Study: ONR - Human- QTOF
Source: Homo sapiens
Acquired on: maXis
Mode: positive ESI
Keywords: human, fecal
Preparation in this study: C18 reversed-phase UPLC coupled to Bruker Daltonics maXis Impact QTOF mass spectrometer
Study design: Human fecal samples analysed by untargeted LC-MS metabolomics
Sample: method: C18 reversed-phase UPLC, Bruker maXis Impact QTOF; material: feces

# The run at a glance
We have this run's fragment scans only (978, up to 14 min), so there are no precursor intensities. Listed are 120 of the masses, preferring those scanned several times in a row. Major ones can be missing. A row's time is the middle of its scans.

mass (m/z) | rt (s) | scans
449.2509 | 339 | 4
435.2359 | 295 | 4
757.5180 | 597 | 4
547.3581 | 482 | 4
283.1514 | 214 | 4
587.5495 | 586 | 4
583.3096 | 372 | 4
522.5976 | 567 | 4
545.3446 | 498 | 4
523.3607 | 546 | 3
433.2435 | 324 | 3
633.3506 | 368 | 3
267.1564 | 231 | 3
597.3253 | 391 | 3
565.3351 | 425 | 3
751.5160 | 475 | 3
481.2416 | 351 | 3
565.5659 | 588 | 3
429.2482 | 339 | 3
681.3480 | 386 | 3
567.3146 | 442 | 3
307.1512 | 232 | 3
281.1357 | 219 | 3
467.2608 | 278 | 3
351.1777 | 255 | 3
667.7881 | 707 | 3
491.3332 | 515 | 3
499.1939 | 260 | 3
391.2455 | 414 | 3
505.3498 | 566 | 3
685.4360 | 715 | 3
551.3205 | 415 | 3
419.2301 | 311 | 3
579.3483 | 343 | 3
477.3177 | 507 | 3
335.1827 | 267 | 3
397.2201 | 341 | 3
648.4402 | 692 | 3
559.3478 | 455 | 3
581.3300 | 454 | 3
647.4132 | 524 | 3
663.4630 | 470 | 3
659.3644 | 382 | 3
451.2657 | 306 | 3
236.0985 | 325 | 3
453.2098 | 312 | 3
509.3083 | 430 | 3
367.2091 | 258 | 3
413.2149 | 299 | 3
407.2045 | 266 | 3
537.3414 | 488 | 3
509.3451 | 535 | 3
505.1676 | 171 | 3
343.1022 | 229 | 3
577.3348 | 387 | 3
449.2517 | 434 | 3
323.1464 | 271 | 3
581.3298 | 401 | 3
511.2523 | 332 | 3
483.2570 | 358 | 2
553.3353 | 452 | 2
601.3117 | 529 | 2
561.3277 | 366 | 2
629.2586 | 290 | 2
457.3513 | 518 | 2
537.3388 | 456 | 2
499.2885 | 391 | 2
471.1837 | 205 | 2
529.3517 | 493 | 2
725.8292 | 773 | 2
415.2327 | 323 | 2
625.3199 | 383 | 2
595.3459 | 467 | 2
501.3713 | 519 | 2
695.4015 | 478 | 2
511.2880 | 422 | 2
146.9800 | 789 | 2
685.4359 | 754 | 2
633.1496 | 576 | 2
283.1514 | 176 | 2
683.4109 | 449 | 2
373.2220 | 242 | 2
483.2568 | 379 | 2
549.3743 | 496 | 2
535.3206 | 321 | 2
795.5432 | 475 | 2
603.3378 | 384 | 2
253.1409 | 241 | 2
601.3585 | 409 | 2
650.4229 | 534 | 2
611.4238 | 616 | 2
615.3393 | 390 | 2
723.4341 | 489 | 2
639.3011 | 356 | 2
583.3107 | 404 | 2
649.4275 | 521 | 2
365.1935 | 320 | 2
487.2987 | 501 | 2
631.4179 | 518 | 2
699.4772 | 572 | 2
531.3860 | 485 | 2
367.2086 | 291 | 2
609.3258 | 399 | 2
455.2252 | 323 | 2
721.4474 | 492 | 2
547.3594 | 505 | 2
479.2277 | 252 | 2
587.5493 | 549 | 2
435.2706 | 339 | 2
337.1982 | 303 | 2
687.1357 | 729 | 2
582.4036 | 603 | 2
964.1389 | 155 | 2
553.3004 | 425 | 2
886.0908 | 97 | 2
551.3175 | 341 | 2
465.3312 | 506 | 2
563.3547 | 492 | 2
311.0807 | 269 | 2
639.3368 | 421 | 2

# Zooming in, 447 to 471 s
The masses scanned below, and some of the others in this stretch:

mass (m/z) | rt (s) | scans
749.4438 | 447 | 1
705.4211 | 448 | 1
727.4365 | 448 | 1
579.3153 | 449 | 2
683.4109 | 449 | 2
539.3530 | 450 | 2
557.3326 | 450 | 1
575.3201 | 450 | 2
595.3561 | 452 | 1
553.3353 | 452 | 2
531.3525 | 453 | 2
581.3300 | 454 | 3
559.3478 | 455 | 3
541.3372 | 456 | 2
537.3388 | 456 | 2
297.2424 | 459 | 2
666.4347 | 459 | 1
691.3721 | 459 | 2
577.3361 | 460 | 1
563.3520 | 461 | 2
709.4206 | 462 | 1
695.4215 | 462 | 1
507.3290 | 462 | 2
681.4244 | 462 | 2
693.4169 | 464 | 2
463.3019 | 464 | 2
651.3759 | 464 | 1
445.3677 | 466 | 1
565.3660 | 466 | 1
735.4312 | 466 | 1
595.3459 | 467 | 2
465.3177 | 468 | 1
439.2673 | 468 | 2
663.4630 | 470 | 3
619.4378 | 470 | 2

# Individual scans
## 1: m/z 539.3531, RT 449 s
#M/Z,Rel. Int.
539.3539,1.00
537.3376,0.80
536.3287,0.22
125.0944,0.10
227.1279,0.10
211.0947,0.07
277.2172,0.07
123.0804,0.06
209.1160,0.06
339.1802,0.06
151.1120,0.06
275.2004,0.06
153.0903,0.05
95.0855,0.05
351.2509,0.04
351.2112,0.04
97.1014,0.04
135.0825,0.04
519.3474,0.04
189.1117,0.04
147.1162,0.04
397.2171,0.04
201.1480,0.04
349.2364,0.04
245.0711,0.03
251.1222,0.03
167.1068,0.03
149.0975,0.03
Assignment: Low-mass fragments fit 97.1014 C7H13+, 95.0855 C7H11+.

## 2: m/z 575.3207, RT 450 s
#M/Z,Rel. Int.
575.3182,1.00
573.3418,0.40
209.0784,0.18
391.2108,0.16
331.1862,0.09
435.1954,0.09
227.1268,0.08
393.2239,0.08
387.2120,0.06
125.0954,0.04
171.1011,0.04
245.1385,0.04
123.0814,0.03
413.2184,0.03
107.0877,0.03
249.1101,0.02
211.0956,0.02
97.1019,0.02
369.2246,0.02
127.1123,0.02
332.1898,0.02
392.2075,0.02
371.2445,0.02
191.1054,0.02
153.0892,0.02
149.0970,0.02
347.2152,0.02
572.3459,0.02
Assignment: Low-mass fragments fit 127.1123 C8H15O+, 123.0814 C8H11O+, 97.1019 C7H13+.

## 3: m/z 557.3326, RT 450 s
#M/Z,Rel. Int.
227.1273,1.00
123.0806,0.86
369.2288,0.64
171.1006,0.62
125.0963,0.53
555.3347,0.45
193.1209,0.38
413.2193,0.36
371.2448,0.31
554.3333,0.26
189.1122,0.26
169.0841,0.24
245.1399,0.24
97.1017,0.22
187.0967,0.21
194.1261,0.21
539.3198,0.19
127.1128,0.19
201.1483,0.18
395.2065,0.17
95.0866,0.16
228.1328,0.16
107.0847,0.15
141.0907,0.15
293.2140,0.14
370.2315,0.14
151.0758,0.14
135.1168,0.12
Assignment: Ranked ion formulas (unconfirmed): C29H49O10+ 0.84. Top candidate: [M+H]+ of C29H48O10. Under C29H49O10+: assigned ions: 539.3198 C29H47O9+, 413.2193 C21H33O8+, 395.2065 C21H31O7+, 371.2448 C20H35O6+, 369.2288 C20H33O6+, 245.1399 C12H21O5+, 227.1273 C12H19O4+, 201.1483 C11H21O3+, 193.1209 C12H17O2+, 189.1122 C9H17O4+, 187.0967 C9H15O4+, 171.1006 C9H15O3+, 151.0758 C9H11O2+, 141.0907 C8H13O2+, 135.1168 C10H15+, 127.1128 C8H15O+, 123.0806 C8H11O+, 107.0847 C8H11+, 97.1017 C7H13+, 95.0866 C7H11+. Losses from the precursor: H2O to 539.3198.

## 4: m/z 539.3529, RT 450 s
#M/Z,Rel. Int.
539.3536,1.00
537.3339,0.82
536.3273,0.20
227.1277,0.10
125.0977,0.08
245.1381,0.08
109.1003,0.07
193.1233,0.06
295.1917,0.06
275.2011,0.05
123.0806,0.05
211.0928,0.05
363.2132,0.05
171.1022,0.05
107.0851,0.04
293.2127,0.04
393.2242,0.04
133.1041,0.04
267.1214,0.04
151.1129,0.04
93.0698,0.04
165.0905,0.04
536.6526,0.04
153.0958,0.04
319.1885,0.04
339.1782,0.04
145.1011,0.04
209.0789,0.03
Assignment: Ranked ion formulas (unconfirmed): C25H51N2O10+ 0.41. Low-mass fragments fit 107.0851 C8H11+.

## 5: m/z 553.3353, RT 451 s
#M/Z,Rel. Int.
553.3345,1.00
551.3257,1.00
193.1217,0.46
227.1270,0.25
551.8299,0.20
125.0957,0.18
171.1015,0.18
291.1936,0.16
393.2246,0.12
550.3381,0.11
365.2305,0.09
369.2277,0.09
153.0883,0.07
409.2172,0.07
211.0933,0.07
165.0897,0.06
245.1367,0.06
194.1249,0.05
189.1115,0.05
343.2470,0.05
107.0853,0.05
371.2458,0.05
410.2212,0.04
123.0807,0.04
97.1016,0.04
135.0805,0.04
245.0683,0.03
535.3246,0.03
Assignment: Best ion formula, uncertain: C28H50NaO9+. Estimated probability 0.74.
Annotated peaks:
- 107.0853 C8H11+
- 153.0883 C7H14NaO2+
- 171.1015 C9H15O3+
- 189.1115 C9H17O4+
- 193.1217 C12H17O2+
- 211.0933 C9H16NaO4+
- 371.2458 C20H35O6+
- 393.2246 C20H34NaO6+
- 409.2172 C20H34NaO7+
- 553.3345 C28H50NaO9+ precursor

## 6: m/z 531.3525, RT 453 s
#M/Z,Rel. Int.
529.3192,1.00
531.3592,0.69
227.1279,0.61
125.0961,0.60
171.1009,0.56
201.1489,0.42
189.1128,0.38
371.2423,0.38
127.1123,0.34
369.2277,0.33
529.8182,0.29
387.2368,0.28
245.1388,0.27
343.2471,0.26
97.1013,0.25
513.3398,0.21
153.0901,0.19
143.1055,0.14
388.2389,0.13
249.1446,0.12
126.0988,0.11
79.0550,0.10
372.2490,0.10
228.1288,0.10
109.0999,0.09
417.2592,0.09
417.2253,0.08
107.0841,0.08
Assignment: Losses from the precursor: H2O to 513.3398. Low-mass fragments fit 97.1013 C7H13+, 79.0550 C6H7+.

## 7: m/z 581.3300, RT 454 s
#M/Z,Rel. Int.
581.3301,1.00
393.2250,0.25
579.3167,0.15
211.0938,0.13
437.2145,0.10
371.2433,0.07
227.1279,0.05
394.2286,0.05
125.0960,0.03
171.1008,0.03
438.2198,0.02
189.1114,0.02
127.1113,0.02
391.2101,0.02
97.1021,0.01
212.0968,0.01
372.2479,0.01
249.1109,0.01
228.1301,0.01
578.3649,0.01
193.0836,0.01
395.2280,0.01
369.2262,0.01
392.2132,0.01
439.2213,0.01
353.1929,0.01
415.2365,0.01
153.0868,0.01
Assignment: Best ion formula, uncertain: C29H50NaO10+.
Annotated peaks:
- 97.1021 C7H13+
- 127.1113 C8H15O+
- 171.1008 C9H15O3+
- 189.1114 C9H17O4+
- 211.0938 C9H16NaO4+
- 227.1279 C12H19O4+
- 391.2101 C20H32NaO6+
- 437.2145 C21H34NaO8+
- 581.3301 C29H50NaO10+ precursor

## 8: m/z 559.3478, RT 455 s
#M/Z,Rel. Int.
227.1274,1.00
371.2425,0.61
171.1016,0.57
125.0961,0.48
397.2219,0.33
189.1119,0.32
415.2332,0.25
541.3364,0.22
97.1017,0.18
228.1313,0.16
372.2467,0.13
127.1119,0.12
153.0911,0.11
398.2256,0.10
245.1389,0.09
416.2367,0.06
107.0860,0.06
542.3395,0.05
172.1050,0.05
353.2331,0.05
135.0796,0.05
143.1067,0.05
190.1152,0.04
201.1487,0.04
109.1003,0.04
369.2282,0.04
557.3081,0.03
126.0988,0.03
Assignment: Best ion formula, uncertain: C29H51O10+.
Annotated peaks:
- 97.1017 C7H13+
- 107.0860 C8H11+
- 127.1119 C8H15O+
- 135.0796 C9H11O+
- 143.1067 C8H15O2+
- 153.0911 C9H13O2+
- 171.1016 C9H15O3+
- 189.1119 C9H17O4+
- 201.1487 C11H21O3+
- 227.1274 C12H19O4+
- 245.1389 C12H21O5+
- 353.2331 C20H33O5+
- 371.2425 C20H35O6+
- 397.2219 C21H33O7+
- 415.2332 C21H35O8+
- 541.3364 C29H49O9+ loss of H2O

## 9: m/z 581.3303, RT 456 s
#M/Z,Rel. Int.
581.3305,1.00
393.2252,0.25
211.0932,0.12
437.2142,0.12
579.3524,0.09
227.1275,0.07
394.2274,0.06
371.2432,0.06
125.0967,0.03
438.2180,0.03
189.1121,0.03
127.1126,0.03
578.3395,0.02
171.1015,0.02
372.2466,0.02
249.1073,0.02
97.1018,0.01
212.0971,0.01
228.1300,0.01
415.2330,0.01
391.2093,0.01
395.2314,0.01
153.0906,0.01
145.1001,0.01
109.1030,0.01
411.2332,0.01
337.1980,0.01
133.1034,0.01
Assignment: Best ion formula, uncertain: C29H50NaO10+.
Annotated peaks:
- 97.1018 C7H13+
- 127.1126 C8H15O+
- 171.1015 C9H15O3+
- 189.1121 C9H17O4+
- 211.0932 C9H16NaO4+
- 227.1275 C12H19O4+
- 437.2142 C21H34NaO8+
- 581.3305 C29H50NaO10+ precursor

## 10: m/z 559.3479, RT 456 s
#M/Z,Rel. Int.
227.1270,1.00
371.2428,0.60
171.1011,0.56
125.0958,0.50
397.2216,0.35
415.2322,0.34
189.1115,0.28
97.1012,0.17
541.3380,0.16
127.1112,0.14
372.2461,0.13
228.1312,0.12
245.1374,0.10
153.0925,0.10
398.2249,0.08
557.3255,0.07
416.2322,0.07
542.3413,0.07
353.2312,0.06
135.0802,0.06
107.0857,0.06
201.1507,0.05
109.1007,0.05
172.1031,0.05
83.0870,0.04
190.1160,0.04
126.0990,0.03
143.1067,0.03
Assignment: Best ion formula, uncertain: C29H51O10+.
Annotated peaks:
- 97.1012 C7H13+
- 107.0857 C8H11+
- 109.1007 C8H13+
- 127.1112 C8H15O+
- 135.0802 C9H11O+
- 171.1011 C9H15O3+
- 189.1115 C9H17O4+
- 227.1270 C12H19O4+
- 245.1374 C12H21O5+
- 353.2312 C20H33O5+
- 371.2428 C20H35O6+
- 397.2216 C21H33O7+
- 415.2322 C21H35O8+
- 541.3380 C29H49O9+ loss of H2O

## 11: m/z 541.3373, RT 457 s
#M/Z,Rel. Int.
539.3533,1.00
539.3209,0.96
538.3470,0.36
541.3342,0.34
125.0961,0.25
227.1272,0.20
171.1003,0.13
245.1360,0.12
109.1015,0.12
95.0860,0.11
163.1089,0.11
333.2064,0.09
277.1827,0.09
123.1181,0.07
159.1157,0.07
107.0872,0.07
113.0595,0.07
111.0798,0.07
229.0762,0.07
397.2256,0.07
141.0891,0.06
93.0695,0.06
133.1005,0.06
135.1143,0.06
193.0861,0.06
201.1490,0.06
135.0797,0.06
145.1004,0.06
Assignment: Ion formula C29H49O9+; adduct and structure open. This ion alone may not settle the call.

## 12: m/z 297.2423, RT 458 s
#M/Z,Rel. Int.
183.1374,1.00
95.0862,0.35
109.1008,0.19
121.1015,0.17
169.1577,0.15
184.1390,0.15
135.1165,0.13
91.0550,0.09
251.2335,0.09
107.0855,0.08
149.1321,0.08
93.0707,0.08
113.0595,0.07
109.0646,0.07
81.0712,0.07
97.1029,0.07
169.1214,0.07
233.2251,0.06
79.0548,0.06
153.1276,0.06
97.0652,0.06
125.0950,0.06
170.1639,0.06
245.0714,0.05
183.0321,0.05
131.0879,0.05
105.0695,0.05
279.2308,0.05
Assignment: Ion formula C18H33O3+; adduct and structure open. Estimated probability 0.99.
Annotated peaks:
- 79.0548 C6H7+
- 91.0550 C7H7+
- 93.0707 C7H9+
- 95.0862 C7H11+
- 97.0652 C6H9O+
- 105.0695 C8H9+
- 107.0855 C8H11+
- 109.0646 C7H9O+
- 109.1008 C8H13+
- 113.0595 C6H9O2+
- 121.1015 C9H13+
- 135.1165 C10H15+
- 149.1321 C11H17+
- 153.1276 C10H17O+
- 169.1214 C10H17O2+
- 169.1577 C11H21O+
- 183.1374 C11H19O2+
- 233.2251 C17H29+ loss of CH2O2 + H2O
- 279.2308 C18H31O2+ loss of H2O

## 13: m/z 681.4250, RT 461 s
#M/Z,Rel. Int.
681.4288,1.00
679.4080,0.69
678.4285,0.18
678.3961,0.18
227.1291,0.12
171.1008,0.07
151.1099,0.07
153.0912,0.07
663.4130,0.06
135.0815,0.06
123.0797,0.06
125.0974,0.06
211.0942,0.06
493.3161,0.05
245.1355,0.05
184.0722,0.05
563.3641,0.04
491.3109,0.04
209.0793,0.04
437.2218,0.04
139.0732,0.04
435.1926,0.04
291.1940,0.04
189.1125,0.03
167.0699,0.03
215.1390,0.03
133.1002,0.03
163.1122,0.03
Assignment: Level 4: C36H53FN8O4 | [M+H]+.
Annotated peaks:
- 133.1002 C10H13+
- 663.4130 C36H52FN8O3+ loss of H2O
- 681.4288 C36H54FN8O4+ precursor

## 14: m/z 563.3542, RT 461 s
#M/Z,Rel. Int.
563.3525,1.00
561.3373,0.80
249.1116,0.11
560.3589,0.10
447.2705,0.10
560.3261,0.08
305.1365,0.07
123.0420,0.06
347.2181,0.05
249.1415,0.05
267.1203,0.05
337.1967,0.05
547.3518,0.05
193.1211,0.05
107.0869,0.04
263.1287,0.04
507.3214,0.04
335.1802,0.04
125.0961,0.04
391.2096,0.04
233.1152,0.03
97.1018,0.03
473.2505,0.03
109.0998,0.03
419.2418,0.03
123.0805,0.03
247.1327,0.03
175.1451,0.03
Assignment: Best ion formula, uncertain: C30H52NaO8+. This scan alone may not settle the call.

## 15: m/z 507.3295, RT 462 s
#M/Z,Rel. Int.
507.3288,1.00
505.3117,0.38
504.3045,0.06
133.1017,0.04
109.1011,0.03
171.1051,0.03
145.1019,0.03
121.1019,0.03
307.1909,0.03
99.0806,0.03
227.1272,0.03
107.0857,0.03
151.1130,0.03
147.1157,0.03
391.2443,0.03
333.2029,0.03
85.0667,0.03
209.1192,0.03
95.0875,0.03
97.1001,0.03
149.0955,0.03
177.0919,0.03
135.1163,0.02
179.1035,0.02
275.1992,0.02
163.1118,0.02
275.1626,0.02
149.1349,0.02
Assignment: Best ion formula, uncertain: C27H48NaO7+. This scan alone may not settle the call.

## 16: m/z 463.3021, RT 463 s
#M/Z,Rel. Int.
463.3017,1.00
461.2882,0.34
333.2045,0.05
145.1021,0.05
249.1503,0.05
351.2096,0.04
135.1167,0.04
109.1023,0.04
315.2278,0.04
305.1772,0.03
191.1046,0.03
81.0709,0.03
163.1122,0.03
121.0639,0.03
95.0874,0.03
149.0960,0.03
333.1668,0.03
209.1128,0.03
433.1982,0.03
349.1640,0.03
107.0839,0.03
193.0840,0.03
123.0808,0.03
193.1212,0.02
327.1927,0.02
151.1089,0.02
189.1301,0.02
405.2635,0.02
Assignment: Low-mass fragments fit 145.1021 C11H13+, 135.1167 C10H15+, 109.1023 C8H13+, 81.0709 C6H9+.

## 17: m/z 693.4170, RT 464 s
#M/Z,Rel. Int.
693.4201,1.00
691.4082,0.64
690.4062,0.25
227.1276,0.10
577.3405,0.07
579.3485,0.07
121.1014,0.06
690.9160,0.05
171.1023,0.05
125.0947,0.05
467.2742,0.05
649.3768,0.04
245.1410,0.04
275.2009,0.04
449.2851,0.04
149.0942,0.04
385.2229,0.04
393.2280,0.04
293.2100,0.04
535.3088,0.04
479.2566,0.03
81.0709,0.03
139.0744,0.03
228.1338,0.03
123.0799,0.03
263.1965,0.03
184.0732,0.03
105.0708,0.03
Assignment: Low-mass fragments fit 121.1014 C9H13+, 81.0709 C6H9+.

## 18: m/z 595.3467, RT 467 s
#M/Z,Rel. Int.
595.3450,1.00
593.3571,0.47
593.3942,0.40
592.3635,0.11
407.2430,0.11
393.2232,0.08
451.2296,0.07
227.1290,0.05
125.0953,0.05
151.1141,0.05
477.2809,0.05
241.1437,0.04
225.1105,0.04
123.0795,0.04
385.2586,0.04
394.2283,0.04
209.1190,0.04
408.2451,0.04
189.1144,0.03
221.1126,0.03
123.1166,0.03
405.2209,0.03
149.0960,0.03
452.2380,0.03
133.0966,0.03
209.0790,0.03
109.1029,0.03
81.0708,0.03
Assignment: Low-mass fragments fit 133.0966 C5H13N2O2+, 123.1166 C9H15+, 81.0708 C6H9+.

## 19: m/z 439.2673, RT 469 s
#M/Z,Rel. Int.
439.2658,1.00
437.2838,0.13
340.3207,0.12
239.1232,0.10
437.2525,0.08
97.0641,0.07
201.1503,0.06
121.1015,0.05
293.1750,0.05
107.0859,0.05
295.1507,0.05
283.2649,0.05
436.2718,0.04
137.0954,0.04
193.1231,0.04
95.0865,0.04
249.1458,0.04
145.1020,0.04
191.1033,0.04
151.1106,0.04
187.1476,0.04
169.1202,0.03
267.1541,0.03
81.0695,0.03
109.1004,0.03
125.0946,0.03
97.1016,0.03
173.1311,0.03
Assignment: Low-mass fragments fit 145.1020 C11H13+, 121.1015 C9H13+, 107.0859 C8H11+, 97.1016 C7H13+, 95.0865 C7H11+, 81.0695 C6H9+.

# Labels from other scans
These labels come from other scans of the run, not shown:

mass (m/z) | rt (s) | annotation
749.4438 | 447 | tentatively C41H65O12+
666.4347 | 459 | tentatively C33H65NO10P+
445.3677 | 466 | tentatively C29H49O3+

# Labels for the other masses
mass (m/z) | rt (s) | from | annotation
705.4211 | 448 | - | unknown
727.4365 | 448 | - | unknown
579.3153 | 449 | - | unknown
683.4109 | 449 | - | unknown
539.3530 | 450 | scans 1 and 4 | unknown
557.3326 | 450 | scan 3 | unknown
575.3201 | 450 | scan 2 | unknown
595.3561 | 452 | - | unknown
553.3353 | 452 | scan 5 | tentatively C28H50NaO9+
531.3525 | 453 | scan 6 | unknown
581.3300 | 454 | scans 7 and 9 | tentatively C29H50NaO10+
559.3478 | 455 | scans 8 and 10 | tentatively C29H51O10+
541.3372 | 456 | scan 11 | probably C29H49O9+
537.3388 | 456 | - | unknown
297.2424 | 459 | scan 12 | C18H33O3+
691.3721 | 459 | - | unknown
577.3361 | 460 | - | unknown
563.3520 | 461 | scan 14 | tentatively C30H52NaO8+
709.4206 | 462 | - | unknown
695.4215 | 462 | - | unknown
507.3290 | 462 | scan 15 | tentatively C27H48NaO7+
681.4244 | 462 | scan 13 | probably C36H53FN8O4 [M+H]+
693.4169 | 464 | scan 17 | unknown
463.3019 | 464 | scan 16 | unknown
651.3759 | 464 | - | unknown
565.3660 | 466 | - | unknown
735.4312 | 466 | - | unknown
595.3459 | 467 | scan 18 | unknown
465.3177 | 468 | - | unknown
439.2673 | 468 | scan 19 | unknown
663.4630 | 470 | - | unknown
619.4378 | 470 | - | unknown